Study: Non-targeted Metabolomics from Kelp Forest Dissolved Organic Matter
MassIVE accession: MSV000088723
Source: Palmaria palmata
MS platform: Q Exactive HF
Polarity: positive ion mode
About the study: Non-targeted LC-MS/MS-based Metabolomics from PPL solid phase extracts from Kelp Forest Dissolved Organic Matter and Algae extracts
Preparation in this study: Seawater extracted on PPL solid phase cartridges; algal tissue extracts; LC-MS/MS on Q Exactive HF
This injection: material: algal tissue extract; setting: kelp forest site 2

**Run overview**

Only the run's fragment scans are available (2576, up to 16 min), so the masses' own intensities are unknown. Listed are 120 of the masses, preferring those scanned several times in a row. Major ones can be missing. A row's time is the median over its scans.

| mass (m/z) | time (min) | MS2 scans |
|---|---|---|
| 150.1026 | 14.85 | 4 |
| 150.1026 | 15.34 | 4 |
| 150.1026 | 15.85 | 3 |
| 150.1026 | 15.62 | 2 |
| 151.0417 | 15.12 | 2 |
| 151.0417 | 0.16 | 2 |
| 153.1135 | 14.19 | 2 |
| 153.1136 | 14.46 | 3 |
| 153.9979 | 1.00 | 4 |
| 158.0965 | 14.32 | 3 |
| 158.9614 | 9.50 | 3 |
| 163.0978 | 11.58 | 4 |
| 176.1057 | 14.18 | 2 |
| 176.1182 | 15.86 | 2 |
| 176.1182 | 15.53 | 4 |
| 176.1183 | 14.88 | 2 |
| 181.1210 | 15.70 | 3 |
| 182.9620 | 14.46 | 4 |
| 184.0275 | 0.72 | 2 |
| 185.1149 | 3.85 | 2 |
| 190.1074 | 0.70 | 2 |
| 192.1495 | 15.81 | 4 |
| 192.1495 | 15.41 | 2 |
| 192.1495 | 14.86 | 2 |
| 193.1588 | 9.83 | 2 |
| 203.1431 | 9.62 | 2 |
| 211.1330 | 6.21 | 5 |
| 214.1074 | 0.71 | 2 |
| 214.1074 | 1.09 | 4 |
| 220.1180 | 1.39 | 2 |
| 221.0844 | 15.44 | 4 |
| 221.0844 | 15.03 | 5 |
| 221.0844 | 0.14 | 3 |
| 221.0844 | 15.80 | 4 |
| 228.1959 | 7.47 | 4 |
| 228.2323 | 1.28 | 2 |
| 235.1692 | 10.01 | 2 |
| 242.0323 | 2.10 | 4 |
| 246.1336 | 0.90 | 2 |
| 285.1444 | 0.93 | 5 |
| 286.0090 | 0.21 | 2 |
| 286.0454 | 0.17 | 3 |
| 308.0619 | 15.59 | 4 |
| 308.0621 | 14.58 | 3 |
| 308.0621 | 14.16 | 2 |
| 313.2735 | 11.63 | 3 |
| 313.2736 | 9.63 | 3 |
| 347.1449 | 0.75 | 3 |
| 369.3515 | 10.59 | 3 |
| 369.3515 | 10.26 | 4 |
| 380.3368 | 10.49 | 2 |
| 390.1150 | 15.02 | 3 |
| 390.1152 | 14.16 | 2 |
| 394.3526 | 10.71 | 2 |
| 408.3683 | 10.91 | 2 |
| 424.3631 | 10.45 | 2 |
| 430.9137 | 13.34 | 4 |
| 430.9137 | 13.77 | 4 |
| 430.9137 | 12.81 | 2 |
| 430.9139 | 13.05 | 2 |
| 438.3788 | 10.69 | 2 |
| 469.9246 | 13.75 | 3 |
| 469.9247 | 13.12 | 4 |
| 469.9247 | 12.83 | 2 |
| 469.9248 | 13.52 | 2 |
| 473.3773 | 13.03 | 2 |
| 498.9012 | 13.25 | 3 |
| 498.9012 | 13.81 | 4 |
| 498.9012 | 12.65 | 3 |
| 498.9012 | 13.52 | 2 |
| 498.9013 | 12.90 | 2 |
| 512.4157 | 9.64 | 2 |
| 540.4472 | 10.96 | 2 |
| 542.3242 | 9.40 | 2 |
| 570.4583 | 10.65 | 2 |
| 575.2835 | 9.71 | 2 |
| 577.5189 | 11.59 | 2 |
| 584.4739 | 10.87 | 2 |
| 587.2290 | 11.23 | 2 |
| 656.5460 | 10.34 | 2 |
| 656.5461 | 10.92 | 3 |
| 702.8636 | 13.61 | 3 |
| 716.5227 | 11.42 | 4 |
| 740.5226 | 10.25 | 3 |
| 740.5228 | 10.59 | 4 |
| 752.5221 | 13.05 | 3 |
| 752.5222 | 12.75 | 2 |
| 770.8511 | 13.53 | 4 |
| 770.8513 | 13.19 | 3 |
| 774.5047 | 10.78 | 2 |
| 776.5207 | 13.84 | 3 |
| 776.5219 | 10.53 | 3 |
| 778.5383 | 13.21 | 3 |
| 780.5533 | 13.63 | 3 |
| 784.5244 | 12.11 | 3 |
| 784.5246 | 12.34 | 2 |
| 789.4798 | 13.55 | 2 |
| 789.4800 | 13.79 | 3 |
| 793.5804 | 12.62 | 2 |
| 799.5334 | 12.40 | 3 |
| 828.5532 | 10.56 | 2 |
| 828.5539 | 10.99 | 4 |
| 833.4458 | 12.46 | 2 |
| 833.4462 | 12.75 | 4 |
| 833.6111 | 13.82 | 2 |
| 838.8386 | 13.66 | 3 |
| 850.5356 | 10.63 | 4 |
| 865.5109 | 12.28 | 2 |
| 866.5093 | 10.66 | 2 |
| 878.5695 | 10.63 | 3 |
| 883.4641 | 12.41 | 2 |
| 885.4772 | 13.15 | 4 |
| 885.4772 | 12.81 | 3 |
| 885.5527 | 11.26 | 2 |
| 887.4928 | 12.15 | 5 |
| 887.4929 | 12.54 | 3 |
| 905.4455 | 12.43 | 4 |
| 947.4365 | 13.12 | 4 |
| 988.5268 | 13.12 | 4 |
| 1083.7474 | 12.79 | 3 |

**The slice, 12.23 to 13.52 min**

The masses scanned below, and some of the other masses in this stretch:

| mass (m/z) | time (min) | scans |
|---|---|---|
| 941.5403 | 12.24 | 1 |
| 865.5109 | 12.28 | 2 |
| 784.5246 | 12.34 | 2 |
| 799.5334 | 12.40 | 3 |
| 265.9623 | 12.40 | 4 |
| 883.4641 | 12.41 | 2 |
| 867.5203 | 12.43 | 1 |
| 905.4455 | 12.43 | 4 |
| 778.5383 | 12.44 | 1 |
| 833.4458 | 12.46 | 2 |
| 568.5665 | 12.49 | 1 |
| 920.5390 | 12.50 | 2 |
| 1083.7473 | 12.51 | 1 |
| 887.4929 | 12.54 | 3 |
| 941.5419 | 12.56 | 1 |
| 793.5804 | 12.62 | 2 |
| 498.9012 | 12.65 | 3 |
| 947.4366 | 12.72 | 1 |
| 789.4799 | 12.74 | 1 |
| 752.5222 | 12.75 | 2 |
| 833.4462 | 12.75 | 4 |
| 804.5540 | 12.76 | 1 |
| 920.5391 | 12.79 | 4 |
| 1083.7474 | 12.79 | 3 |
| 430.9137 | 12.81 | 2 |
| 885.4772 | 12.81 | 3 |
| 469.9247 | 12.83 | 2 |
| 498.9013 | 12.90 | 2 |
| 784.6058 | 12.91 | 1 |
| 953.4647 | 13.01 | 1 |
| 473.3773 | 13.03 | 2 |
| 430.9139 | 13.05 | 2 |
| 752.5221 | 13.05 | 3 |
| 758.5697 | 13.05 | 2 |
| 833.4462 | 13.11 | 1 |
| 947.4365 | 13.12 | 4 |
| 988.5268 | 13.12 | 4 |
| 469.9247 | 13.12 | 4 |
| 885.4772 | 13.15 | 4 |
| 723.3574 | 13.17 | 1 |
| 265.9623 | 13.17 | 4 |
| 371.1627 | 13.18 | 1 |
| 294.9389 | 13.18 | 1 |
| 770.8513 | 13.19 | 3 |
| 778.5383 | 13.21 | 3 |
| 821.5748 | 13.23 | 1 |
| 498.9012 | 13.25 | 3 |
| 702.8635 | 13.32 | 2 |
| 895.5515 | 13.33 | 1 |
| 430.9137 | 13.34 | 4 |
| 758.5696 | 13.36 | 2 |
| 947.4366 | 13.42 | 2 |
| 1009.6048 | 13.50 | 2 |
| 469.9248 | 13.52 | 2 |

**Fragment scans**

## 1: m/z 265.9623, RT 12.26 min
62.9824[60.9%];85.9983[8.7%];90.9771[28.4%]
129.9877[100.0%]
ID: Likely inorganic or metal-containing ion. Confidence 0.80.

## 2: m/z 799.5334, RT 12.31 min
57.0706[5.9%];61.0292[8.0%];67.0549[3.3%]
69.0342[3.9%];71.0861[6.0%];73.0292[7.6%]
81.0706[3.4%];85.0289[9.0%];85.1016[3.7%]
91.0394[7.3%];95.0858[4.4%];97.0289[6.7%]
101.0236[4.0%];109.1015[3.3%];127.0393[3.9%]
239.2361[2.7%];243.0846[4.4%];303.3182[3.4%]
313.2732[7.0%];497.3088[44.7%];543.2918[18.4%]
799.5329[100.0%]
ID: Assigned ions: 497.3088 C25H46NaO8+, 85.0289 C4H5O2+. Likely formula C45H76O10 ([M+Na]+, ion C45H76NaO10+). Confidence 0.71.

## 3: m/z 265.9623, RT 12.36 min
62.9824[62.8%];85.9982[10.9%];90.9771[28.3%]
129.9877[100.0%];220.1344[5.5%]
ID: Likely inorganic or metal-containing ion. Confidence 0.80.

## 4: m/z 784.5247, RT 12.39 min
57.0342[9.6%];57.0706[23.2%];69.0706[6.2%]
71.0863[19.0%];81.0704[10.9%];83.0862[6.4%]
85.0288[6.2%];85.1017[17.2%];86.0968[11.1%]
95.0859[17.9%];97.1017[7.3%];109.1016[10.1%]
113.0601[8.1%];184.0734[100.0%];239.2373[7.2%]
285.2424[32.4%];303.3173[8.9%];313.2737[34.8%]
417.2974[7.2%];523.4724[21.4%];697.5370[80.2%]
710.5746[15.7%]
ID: Assigned product ions: 313.2737 C19H37O3+, 285.2424 C17H33O3+. Level 4: C39H78NO12S+.

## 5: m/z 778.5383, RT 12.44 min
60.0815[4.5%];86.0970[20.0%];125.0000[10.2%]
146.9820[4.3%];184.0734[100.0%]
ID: Assigned product ions: 184.0734 C5H15NO4P+, 125.0000 C2H6O4P+, 86.0970 C5H12N+, 60.0815 C3H10N+. Likely formula C44H76NO8P ([M+H]+, ion C44H77NO8P+). Confidence 0.96. Likely class: Glycerophospholipids.

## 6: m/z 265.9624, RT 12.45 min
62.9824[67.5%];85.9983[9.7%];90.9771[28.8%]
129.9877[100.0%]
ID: Likely inorganic or metal-containing ion. Confidence 0.80.

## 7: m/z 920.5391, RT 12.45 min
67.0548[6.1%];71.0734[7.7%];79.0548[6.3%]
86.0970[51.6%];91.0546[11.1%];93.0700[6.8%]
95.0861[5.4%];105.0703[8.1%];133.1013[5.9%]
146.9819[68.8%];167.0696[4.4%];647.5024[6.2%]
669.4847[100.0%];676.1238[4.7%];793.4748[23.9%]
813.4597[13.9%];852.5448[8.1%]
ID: Low-mass fragments fit 105.0703 C8H9+, 93.0700 C7H9+, 91.0546 C7H7+, 86.0970 C5H12N+, 79.0548 C6H7+. Possible markers: 86.0970 (leucine or isoleucine immonium).

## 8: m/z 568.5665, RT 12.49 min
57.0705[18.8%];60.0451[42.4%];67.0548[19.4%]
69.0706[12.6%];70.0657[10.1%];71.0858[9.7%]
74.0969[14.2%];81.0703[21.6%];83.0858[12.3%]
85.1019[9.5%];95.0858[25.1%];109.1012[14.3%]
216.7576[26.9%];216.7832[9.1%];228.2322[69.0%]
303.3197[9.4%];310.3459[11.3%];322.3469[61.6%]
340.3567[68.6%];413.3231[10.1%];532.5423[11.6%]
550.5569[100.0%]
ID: Precursor loses H2O to 550.5569. Tentatively the lipid Cer 36:0;O2 (C36H73NO3, [M+H]+). Confidence 0.65.

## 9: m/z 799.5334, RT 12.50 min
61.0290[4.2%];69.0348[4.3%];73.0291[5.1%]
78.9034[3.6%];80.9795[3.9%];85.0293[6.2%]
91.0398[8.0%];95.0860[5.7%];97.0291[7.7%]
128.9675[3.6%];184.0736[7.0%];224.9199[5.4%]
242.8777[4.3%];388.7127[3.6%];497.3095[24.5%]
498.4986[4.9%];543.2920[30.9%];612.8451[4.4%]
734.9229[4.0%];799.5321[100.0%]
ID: Ion formula probably C45H76NaO10+. A better scan would help confirm this.

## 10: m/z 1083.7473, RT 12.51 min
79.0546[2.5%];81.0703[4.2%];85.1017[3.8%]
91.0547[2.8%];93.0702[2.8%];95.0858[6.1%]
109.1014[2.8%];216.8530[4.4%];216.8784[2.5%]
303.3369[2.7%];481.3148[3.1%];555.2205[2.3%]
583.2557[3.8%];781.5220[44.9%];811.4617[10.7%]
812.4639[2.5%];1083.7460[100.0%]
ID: Low-mass fragments fit 109.1014 C8H13+, 95.0858 C7H11+, 91.0547 C7H7+, 85.1017 C6H13+, 81.0703 C6H9+.

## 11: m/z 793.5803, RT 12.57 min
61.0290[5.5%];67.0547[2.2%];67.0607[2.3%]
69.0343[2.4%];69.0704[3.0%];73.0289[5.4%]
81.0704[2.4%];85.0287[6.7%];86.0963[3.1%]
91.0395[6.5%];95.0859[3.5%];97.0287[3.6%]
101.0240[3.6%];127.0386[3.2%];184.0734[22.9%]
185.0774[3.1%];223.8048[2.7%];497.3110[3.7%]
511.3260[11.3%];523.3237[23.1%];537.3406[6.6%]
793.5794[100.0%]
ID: Low-mass fragments fit 101.0240 C4H5O3+, 91.0395 C3H7O3+, 85.0287 C4H5O2+, 73.0289 C3H5O2+, 61.0290 C2H5O2+.

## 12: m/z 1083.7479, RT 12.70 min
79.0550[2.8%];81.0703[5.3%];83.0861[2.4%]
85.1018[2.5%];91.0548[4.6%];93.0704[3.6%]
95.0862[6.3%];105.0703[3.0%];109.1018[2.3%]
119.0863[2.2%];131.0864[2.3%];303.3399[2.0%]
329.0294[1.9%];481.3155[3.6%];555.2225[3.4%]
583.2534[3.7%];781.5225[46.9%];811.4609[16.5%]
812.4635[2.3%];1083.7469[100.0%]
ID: Low-mass fragments fit 105.0703 C8H9+, 95.0862 C7H11+, 93.0704 C7H9+, 91.0548 C7H7+, 81.0703 C6H9+.

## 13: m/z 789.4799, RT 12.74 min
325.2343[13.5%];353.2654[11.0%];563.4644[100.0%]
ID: Tentatively the lipid SQDG 30:0 (C39H74O12S, [M+Na]+). Confidence 0.53.

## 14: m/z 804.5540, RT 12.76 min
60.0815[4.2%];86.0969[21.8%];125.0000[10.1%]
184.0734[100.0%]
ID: Assigned product ions: 184.0734 C5H15NO4P+, 86.0969 C5H12N+. Likely formula C46H78NO8P ([M+H]+, ion C46H79NO8P+). Confidence 0.99.

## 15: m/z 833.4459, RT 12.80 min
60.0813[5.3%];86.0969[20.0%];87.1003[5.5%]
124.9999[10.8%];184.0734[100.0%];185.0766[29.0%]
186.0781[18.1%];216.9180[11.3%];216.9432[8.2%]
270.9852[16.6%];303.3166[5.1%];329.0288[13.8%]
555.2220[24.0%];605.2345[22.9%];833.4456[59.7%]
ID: Low-mass fragments fit 86.0969 C5H12N+, 60.0813 C3H10N+.

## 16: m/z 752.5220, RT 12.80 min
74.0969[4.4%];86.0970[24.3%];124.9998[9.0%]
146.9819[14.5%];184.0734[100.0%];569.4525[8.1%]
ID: Ion formula probably C42H75NO8P+. Confidence 0.70.

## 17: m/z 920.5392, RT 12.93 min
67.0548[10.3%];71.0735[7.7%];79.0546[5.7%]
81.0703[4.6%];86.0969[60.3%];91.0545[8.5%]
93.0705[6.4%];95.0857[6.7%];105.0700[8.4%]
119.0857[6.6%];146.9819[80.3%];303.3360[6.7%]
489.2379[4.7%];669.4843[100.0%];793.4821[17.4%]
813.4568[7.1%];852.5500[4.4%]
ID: Low-mass fragments fit 105.0700 C8H9+, 95.0857 C7H11+, 91.0545 C7H7+, 86.0969 C5H12N+, 67.0548 C5H7+. Possible markers: 86.0969 (leucine or isoleucine immonium).

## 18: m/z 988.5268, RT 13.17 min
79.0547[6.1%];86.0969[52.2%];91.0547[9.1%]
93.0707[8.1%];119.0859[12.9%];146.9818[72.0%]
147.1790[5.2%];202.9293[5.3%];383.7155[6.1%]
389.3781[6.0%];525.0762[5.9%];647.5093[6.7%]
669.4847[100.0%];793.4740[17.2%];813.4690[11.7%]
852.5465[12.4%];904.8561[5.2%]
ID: Low-mass fragments fit 119.0859 C9H11+, 91.0547 C7H7+, 86.0969 C5H12N+, 79.0547 C6H7+. Possible markers: 86.0969 (leucine or isoleucine immonium).

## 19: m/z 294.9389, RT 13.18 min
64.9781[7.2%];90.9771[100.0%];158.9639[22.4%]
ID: Likely salt cluster ion. Confidence 0.94.

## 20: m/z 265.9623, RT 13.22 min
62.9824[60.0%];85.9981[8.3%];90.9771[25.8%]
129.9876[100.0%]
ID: Likely inorganic or metal-containing ion. Confidence 0.80.

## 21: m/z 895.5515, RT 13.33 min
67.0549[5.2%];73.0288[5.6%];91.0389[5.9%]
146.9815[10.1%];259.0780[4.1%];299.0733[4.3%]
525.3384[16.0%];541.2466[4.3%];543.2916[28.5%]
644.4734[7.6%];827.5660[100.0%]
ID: Low-mass fragments fit 91.0389 C3H7O3+, 73.0288 C3H5O2+, 67.0549 C5H7+.

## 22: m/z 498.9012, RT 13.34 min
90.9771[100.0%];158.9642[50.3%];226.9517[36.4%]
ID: Likely salt cluster ion. Confidence 0.96.

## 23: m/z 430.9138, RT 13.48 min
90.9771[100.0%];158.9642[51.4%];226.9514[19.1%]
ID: Likely salt cluster ion. Confidence 0.84.

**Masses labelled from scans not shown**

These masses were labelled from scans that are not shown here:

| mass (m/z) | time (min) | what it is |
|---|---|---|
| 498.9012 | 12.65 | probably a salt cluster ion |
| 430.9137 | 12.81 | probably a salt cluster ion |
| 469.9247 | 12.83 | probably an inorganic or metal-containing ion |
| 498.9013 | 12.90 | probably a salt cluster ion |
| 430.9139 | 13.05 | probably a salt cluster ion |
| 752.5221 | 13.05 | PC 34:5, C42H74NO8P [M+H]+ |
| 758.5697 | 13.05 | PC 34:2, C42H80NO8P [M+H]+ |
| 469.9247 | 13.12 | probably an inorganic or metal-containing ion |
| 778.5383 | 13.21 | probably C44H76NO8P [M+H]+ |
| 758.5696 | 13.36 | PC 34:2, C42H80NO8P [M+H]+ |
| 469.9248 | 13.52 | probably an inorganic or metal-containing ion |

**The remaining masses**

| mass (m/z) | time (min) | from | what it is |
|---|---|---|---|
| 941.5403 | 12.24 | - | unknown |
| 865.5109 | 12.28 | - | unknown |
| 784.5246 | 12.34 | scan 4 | C39H78NO12S+ |
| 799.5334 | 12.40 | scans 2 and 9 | probably C45H76O10 [M+Na]+ |
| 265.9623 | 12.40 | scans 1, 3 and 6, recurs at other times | probably an inorganic or metal-containing ion (perhaps background, or a peak's tail) |
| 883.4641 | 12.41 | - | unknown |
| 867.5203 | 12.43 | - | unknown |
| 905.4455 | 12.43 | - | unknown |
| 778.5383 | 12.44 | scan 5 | probably C44H76NO8P [M+H]+ |
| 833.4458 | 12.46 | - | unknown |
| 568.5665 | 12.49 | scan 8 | tentatively Cer 36:0;O2, C36H73NO3 [M+H]+ |
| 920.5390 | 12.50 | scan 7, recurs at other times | unknown (perhaps background, or a peak's tail) |
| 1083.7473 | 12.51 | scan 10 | unknown |
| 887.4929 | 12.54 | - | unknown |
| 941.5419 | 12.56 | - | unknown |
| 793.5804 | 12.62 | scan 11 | unknown |
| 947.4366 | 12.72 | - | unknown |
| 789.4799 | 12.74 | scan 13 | tentatively SQDG 30:0, C39H74O12S [M+Na]+ |
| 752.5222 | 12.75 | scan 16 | tentatively C42H75NO8P+ |
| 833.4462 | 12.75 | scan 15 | unknown |
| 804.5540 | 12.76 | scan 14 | probably C46H78NO8P [M+H]+ |
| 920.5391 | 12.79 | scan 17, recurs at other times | unknown (perhaps background, or a peak's tail) |
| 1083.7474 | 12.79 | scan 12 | unknown |
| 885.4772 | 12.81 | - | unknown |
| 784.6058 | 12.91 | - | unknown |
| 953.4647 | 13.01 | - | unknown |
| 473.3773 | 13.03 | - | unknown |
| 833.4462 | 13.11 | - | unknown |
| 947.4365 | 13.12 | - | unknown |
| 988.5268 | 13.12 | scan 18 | unknown |
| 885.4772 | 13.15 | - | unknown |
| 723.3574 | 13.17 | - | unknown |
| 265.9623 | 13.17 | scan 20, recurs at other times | probably an inorganic or metal-containing ion (perhaps background, or a peak's tail) |
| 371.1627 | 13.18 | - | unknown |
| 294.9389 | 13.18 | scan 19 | probably a salt cluster ion |
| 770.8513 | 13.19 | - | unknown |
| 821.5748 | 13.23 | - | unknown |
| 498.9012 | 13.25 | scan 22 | probably a salt cluster ion |
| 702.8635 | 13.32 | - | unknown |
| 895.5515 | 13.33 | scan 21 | unknown |
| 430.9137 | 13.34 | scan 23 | probably a salt cluster ion |
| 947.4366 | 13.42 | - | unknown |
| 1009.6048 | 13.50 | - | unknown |